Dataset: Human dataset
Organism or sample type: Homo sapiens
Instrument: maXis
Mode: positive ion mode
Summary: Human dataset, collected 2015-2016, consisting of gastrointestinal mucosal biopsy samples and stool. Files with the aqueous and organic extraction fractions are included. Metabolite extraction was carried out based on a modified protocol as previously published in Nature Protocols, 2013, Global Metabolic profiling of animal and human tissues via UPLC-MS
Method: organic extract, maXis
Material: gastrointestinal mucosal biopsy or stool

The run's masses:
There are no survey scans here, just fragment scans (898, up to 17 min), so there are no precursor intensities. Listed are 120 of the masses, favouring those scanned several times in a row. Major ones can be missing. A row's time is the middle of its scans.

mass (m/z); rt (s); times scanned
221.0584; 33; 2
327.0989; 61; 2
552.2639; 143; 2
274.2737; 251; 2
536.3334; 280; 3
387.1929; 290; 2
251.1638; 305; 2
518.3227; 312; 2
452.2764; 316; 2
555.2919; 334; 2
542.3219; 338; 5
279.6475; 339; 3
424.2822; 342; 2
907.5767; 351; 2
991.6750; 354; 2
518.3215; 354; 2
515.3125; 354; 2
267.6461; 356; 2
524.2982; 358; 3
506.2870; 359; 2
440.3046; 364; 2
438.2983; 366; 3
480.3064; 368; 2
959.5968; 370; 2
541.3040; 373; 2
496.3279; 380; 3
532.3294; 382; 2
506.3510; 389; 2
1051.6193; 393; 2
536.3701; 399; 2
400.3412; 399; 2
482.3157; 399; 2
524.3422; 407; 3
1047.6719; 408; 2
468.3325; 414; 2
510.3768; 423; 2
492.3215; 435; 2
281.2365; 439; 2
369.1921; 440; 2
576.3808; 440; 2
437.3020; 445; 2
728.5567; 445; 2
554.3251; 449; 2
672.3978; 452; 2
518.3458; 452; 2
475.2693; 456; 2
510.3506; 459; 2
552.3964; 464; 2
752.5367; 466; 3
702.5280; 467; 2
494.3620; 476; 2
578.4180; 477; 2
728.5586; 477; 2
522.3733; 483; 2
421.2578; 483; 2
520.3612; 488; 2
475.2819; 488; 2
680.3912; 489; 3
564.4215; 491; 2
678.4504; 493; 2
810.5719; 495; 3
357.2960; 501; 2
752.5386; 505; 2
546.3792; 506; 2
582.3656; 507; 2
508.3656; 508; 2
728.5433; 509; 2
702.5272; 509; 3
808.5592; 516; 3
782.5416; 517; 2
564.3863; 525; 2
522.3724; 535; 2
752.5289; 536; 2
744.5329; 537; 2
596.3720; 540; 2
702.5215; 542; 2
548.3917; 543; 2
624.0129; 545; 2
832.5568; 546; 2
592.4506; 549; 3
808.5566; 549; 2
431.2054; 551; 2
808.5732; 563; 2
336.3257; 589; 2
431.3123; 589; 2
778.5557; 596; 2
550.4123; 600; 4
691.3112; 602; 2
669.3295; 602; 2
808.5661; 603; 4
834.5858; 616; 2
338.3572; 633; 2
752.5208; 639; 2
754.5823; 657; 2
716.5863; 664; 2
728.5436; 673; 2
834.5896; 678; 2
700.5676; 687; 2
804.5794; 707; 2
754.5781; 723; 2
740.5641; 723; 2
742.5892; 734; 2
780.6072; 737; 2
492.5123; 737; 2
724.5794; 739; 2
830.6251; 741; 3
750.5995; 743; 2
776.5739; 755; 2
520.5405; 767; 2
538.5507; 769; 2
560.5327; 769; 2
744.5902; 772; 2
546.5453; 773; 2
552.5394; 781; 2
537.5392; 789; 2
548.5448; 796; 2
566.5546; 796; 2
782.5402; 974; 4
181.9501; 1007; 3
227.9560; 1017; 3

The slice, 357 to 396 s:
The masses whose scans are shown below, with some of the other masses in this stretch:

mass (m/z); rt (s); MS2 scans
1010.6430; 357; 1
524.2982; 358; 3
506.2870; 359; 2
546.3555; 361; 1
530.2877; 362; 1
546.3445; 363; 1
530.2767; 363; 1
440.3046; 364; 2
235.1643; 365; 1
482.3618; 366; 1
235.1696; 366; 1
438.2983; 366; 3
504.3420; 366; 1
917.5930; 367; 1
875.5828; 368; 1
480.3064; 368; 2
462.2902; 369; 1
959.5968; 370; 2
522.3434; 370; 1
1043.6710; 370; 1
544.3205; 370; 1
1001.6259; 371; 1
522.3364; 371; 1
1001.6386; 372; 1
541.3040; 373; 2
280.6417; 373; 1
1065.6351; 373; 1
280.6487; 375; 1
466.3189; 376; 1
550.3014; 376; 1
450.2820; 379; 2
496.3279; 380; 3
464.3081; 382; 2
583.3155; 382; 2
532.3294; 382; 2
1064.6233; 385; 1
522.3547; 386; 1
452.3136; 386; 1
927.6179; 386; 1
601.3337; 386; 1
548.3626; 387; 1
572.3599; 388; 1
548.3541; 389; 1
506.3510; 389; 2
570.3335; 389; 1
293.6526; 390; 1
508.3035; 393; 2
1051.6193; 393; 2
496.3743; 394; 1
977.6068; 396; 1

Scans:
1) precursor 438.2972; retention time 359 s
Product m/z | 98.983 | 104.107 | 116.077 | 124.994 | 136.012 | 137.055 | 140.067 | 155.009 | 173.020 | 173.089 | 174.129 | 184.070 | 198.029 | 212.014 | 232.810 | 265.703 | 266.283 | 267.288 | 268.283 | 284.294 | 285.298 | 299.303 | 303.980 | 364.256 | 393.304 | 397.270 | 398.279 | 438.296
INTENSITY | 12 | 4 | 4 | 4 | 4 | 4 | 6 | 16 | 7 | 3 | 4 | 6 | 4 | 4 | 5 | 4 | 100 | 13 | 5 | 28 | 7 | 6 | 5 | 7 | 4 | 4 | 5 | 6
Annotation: Tentatively the lipid LPE O-16:1 (C21H44NO6P, [M+H]+). This scan alone may not settle the call.
Peak formulas, by exact mass:
- 98.983 H4O4P+
- 155.009 C3H8O5P+
- 173.020 C3H10O6P+
- 266.283 C18H36N+
- 284.294 C18H38NO+
- 438.296 C21H45NO6P+ precursor

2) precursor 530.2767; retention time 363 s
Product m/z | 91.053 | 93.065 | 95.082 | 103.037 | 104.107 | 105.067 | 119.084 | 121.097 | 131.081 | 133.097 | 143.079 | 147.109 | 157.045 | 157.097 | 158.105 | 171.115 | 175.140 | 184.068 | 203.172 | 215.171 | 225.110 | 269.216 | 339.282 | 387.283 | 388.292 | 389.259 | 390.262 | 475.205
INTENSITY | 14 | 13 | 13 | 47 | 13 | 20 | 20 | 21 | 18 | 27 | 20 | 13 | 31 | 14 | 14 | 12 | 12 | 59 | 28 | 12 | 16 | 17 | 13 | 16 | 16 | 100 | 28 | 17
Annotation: Mass differences fit C2H8NO4P to 389.259. Low-mass fragments fit 104.107 C5H14NO+. Formula: undetermined. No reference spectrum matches.

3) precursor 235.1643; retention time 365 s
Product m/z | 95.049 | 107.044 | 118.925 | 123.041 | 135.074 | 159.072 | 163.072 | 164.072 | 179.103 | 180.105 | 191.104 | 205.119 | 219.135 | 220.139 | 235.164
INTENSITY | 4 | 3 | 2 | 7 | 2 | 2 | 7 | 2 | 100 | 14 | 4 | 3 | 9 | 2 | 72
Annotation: Formula candidates: C10H23N2O4+ 0.10. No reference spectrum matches.

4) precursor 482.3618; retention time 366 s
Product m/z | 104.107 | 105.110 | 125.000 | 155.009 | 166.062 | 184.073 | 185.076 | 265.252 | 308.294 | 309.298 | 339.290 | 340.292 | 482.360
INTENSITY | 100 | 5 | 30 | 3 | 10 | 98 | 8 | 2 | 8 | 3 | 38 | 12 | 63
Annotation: Likely the lipid LPC O-16:0 (C24H52NO6P, [M+H]+).
Peak formulas, by exact mass:
- 104.107 C5H14NO+
- 125.000 C2H6O4P+
- 166.062 C5H13NO3P+
- 339.290 C21H39O3+
- 482.360 C24H53NO6P+ precursor

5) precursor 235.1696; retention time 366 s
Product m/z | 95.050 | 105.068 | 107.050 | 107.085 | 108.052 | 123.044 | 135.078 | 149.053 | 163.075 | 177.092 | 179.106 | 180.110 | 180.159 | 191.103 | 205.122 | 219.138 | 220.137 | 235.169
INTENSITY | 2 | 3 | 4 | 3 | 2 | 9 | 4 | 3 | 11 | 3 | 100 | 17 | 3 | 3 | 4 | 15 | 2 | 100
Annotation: Likely 3,5-Ditert-butyl-4-hydroxybenzaldehyde, CC(C)(C)c1cc(C=O)cc(C(C)(C)C)c1O (C15H22O2, [M+H]+).
Peak formulas, by exact mass:
- 123.044 C7H7O2+
- 163.075 C10H11O2+
- 179.106 C11H15O2+
- 205.122 C13H17O2+
- 219.138 C14H19O2+
- 235.169 C15H23O2+ precursor
Ranked candidates for C15H22O2 [M+H]+:
- 3,5-Ditert-butyl-4-hydroxybenzaldehyde, CC(C)(C)c1cc(C=O)cc(C(C)(C)C)c1O: 0.87
- 3,5-Di-tert-butylsalicylaldehyde, CC(C)(C)c1cc(C=O)c(O)c(C(C)(C)C)c1: 0.05
- something else: 0.08

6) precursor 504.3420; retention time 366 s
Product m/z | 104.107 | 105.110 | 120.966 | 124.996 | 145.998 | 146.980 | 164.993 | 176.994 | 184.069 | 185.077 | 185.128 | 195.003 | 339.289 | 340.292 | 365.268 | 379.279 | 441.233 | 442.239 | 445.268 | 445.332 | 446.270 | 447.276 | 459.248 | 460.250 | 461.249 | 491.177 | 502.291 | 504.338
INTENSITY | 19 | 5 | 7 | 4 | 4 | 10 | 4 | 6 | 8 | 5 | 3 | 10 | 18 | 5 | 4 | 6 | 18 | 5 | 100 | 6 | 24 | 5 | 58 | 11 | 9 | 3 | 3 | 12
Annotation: Appears at about the same time as scan 4, and together they fit one molecule, C24H52NO6P, as [M+H]+ there and [M+Na]+ here. That would make the ion C24H52NNaO6P+.
Peak formulas, by exact mass:
- 104.107 C5H14NO+
- 145.998 C2H6NNaO3P+
- 146.980 C2H5NaO4P+
- 195.003 C3H9NaO6P+
- 339.289 C21H39O3+
- 445.268 C21H43NaO6P+
- 504.338 C24H52NNaO6P+ precursor

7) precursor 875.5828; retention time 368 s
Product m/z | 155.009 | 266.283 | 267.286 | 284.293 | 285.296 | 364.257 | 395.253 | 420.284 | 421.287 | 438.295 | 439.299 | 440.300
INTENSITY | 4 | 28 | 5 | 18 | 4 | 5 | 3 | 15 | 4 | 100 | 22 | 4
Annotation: Elutes with scan 1, and together they fit one molecule, C21H44NO6P, as [M+H]+ there and [2M+H]+ here. That would make the ion C42H89N2O12P2+.
Peak formulas, by exact mass:
- 266.283 C18H36N+
- 284.293 C18H38NO+
- 420.284 C21H43NO5P+

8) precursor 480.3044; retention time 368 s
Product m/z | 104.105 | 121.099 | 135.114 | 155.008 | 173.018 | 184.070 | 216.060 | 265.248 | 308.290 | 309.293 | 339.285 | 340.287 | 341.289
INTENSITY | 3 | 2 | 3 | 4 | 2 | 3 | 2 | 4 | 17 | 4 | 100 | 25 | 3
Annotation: Tentative composition C23H47NO7P+. This scan alone may not settle the call.

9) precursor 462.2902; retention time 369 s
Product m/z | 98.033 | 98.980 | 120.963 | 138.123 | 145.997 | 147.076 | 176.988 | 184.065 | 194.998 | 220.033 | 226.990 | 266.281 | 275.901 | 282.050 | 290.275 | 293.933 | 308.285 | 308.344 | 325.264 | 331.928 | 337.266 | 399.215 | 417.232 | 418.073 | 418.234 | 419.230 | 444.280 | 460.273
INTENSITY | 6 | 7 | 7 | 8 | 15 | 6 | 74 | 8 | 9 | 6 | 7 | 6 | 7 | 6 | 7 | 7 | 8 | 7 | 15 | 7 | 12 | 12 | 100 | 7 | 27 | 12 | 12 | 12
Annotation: Mass differences fit H2O to 444.280, C2H7N to 417.232. Low-mass fragments fit 147.076 C5H11N2O3+. Formula: undetermined. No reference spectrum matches.

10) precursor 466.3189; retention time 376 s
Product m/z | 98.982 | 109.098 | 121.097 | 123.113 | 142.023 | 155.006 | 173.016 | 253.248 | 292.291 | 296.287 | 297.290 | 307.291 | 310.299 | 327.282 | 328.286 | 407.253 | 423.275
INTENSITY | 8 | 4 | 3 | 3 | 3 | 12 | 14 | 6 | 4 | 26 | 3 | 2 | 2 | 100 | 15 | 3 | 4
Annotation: Tentative composition C26H44NO6+. This scan alone may not settle the call. Some main peaks are unassigned, so the spectrum may be mixed.

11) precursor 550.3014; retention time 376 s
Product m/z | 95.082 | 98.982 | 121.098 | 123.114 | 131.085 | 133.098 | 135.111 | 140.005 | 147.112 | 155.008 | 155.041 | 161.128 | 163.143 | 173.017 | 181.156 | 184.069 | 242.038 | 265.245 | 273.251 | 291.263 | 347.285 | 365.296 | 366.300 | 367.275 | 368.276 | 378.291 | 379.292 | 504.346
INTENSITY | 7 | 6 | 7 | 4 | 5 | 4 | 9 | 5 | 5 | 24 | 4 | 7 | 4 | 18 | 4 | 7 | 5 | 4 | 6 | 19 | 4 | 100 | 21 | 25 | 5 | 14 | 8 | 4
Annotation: Low-mass fragments fit 147.112 C6H15N2O2+, 135.111 C5H15N2O2+, 131.085 C10H11+. Formula: undetermined. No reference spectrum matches.

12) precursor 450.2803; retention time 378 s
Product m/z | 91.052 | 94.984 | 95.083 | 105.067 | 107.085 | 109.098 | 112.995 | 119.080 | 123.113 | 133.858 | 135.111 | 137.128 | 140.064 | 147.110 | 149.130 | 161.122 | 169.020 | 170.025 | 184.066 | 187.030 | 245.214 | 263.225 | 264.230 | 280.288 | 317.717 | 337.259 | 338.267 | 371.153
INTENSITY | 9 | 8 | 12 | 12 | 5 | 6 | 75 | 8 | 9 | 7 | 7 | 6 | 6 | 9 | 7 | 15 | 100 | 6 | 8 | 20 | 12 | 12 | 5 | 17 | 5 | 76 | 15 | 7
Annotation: Low-mass fragments fit 135.111 C5H15N2O2+, 119.080 C4H11N2O2+, 107.085 C8H11+. Formula: undetermined. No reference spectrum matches.

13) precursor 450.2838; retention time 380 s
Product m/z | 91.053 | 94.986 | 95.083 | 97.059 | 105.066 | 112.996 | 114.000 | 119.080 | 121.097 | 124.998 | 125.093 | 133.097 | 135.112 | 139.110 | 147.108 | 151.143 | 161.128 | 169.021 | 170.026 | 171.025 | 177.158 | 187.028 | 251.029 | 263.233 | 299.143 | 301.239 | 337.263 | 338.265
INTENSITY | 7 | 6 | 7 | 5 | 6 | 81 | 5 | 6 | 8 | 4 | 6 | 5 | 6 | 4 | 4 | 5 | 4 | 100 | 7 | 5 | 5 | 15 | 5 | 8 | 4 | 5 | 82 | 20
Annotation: Low-mass fragments fit 119.080 C4H11N2O2+, 91.053 C7H7+. Formula: undetermined. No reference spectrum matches.

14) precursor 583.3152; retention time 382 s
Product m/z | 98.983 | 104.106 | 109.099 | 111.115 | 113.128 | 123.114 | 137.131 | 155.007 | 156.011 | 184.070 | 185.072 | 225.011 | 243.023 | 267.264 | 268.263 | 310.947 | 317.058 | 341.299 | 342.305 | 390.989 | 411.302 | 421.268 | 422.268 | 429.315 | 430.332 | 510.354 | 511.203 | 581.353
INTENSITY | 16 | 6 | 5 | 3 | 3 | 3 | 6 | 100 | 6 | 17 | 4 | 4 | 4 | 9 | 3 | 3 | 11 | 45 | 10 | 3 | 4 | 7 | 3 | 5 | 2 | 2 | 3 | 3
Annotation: Low-mass fragments fit 137.131 C10H17+, 104.106 C5H14NO+. Formula: undetermined. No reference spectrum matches.

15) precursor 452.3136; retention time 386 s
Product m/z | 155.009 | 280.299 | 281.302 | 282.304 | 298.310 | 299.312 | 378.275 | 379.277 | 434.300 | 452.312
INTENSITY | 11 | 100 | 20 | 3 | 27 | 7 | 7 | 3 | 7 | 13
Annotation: Tentatively the lipid LPE O-17:1 (C22H46NO6P, [M+H]+).
Peak formulas, by exact mass:
- 155.009 C3H8O5P+
- 280.299 C19H38N+
- 298.310 C19H40NO+
- 378.275 C19H41NO4P+
- 434.300 C22H45NO5P+
- 452.312 C22H47NO6P+ precursor

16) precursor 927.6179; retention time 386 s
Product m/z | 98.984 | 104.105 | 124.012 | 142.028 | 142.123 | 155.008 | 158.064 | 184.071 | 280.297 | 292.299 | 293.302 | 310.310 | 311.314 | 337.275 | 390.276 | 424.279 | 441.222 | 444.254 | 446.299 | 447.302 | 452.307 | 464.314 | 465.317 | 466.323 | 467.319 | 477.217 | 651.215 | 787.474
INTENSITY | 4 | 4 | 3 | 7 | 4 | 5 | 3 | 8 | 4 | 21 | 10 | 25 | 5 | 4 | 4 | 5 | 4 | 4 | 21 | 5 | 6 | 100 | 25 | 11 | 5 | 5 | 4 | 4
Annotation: Tentative composition C46H93N2O12P2+. Another ion of the same compound would help confirm this.
Peak formulas, by exact mass:
- 98.984 H4O4P+
- 142.123 C8H16NO+
- 155.008 C5H3N2O4+
- 292.299 C20H38N+
- 310.310 C20H40NO+
- 424.279 C20H43NO6P+
- 446.299 C23H45NO5P+

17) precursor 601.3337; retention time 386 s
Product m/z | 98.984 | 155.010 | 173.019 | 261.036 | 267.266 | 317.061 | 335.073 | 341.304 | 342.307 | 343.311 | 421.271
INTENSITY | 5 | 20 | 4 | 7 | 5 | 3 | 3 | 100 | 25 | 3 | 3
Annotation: Tentatively the lipid LPI 18:0 (C27H53O12P, [M+H]+).
Peak formulas, by exact mass:
- 98.984 H4O4P+
- 155.010 C3H8O5P+
- 261.036 C6H14O9P+
- 267.266 C18H35O+
- 341.304 C21H41O3+

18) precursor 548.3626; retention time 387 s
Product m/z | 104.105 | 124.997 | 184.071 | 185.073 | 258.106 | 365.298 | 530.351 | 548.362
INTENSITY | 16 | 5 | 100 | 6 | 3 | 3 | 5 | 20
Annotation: Tentative composition C26H54NNaO7P+. What was isolated is the M+2 isotope of that ion.

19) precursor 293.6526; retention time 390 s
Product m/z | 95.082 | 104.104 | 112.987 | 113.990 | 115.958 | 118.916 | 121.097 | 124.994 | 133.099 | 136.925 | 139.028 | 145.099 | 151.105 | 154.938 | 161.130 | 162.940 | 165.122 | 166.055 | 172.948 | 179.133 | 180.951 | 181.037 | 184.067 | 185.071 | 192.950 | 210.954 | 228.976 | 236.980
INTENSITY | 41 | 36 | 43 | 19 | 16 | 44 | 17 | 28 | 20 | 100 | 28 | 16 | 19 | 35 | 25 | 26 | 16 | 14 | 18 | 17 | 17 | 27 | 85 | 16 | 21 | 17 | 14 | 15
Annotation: Formula: undetermined. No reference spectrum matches.

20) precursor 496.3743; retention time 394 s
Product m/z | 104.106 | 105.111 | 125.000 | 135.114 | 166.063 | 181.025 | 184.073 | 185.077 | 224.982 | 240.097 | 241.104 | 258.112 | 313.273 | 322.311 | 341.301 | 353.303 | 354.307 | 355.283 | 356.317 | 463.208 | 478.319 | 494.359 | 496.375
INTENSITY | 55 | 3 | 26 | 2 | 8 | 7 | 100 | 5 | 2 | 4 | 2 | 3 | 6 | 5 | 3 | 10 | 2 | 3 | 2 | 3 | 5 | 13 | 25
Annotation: Likely the lipid LPC O-17:0 (C25H54NO6P, [M+H]+).
Peak formulas, by exact mass:
- 104.106 C5H14NO+
- 125.000 C2H6O4P+
- 181.025 C5H10O5P+
- 240.097 C8H19NO5P+
- 313.273 C19H37O3+
- 353.303 C22H41O3+
- 496.375 C25H55NO6P+ precursor

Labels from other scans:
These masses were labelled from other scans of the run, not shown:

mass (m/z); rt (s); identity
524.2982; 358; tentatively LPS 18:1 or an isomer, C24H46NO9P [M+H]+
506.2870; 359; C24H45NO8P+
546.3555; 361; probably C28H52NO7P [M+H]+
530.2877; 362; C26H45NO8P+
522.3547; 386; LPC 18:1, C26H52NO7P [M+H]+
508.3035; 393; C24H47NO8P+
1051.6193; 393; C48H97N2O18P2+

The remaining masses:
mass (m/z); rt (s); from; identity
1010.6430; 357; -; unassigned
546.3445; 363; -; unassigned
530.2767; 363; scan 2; unassigned
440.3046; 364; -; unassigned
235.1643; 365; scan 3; unassigned
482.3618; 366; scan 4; likely LPC O-16:0, C24H52NO6P [M+H]+
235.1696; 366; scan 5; likely 3,5-Ditert-butyl-4-hydroxybenzaldehyde, C15H22O2 [M+H]+, usually a lab contaminant
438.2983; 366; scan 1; tentatively LPE O-16:1, C21H44NO6P [M+H]+
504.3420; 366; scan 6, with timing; probably [M+Na]+ of the molecule that gives 482.3618 (likely LPC O-16:0)
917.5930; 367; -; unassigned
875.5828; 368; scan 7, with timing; probably [2M+H]+ of the molecule that gives 438.2983 (tentatively LPE O-16:1)
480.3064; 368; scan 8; tentatively C23H47NO7P+
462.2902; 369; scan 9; unassigned
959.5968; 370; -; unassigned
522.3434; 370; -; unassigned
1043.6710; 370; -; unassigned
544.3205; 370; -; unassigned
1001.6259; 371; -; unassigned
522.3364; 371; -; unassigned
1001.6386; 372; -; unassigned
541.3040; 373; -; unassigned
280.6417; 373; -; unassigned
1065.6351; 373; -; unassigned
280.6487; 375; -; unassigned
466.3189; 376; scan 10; tentatively C26H44NO6+ (the spectrum may be mixed)
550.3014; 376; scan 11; unassigned
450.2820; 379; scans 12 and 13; unassigned
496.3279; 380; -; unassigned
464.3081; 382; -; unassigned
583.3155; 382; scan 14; unassigned
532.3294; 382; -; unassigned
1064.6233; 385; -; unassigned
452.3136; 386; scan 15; tentatively LPE O-17:1, C22H46NO6P [M+H]+
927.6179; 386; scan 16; tentatively C46H93N2O12P2+
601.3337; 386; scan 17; tentatively LPI 18:0, C27H53O12P [M+H]+
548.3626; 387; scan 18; perhaps an isotope peak of C26H54NNaO7P+
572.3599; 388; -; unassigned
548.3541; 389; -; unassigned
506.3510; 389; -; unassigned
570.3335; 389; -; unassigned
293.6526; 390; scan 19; unassigned
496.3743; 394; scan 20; likely LPC O-17:0, C25H54NO6P [M+H]+
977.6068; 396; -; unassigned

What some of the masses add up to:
- At 366 s, 2 masses probably come from one molecule, likely LPC O-16:0 (C24H52NO6P): 482.3618 [M+H]+ and 504.3420 [M+Na]+.
- At 366 s, 2 masses probably come from one molecule, tentatively LPE O-16:1 (C21H44NO6P): 438.2983 [M+H]+ and 875.5828 [2M+H]+.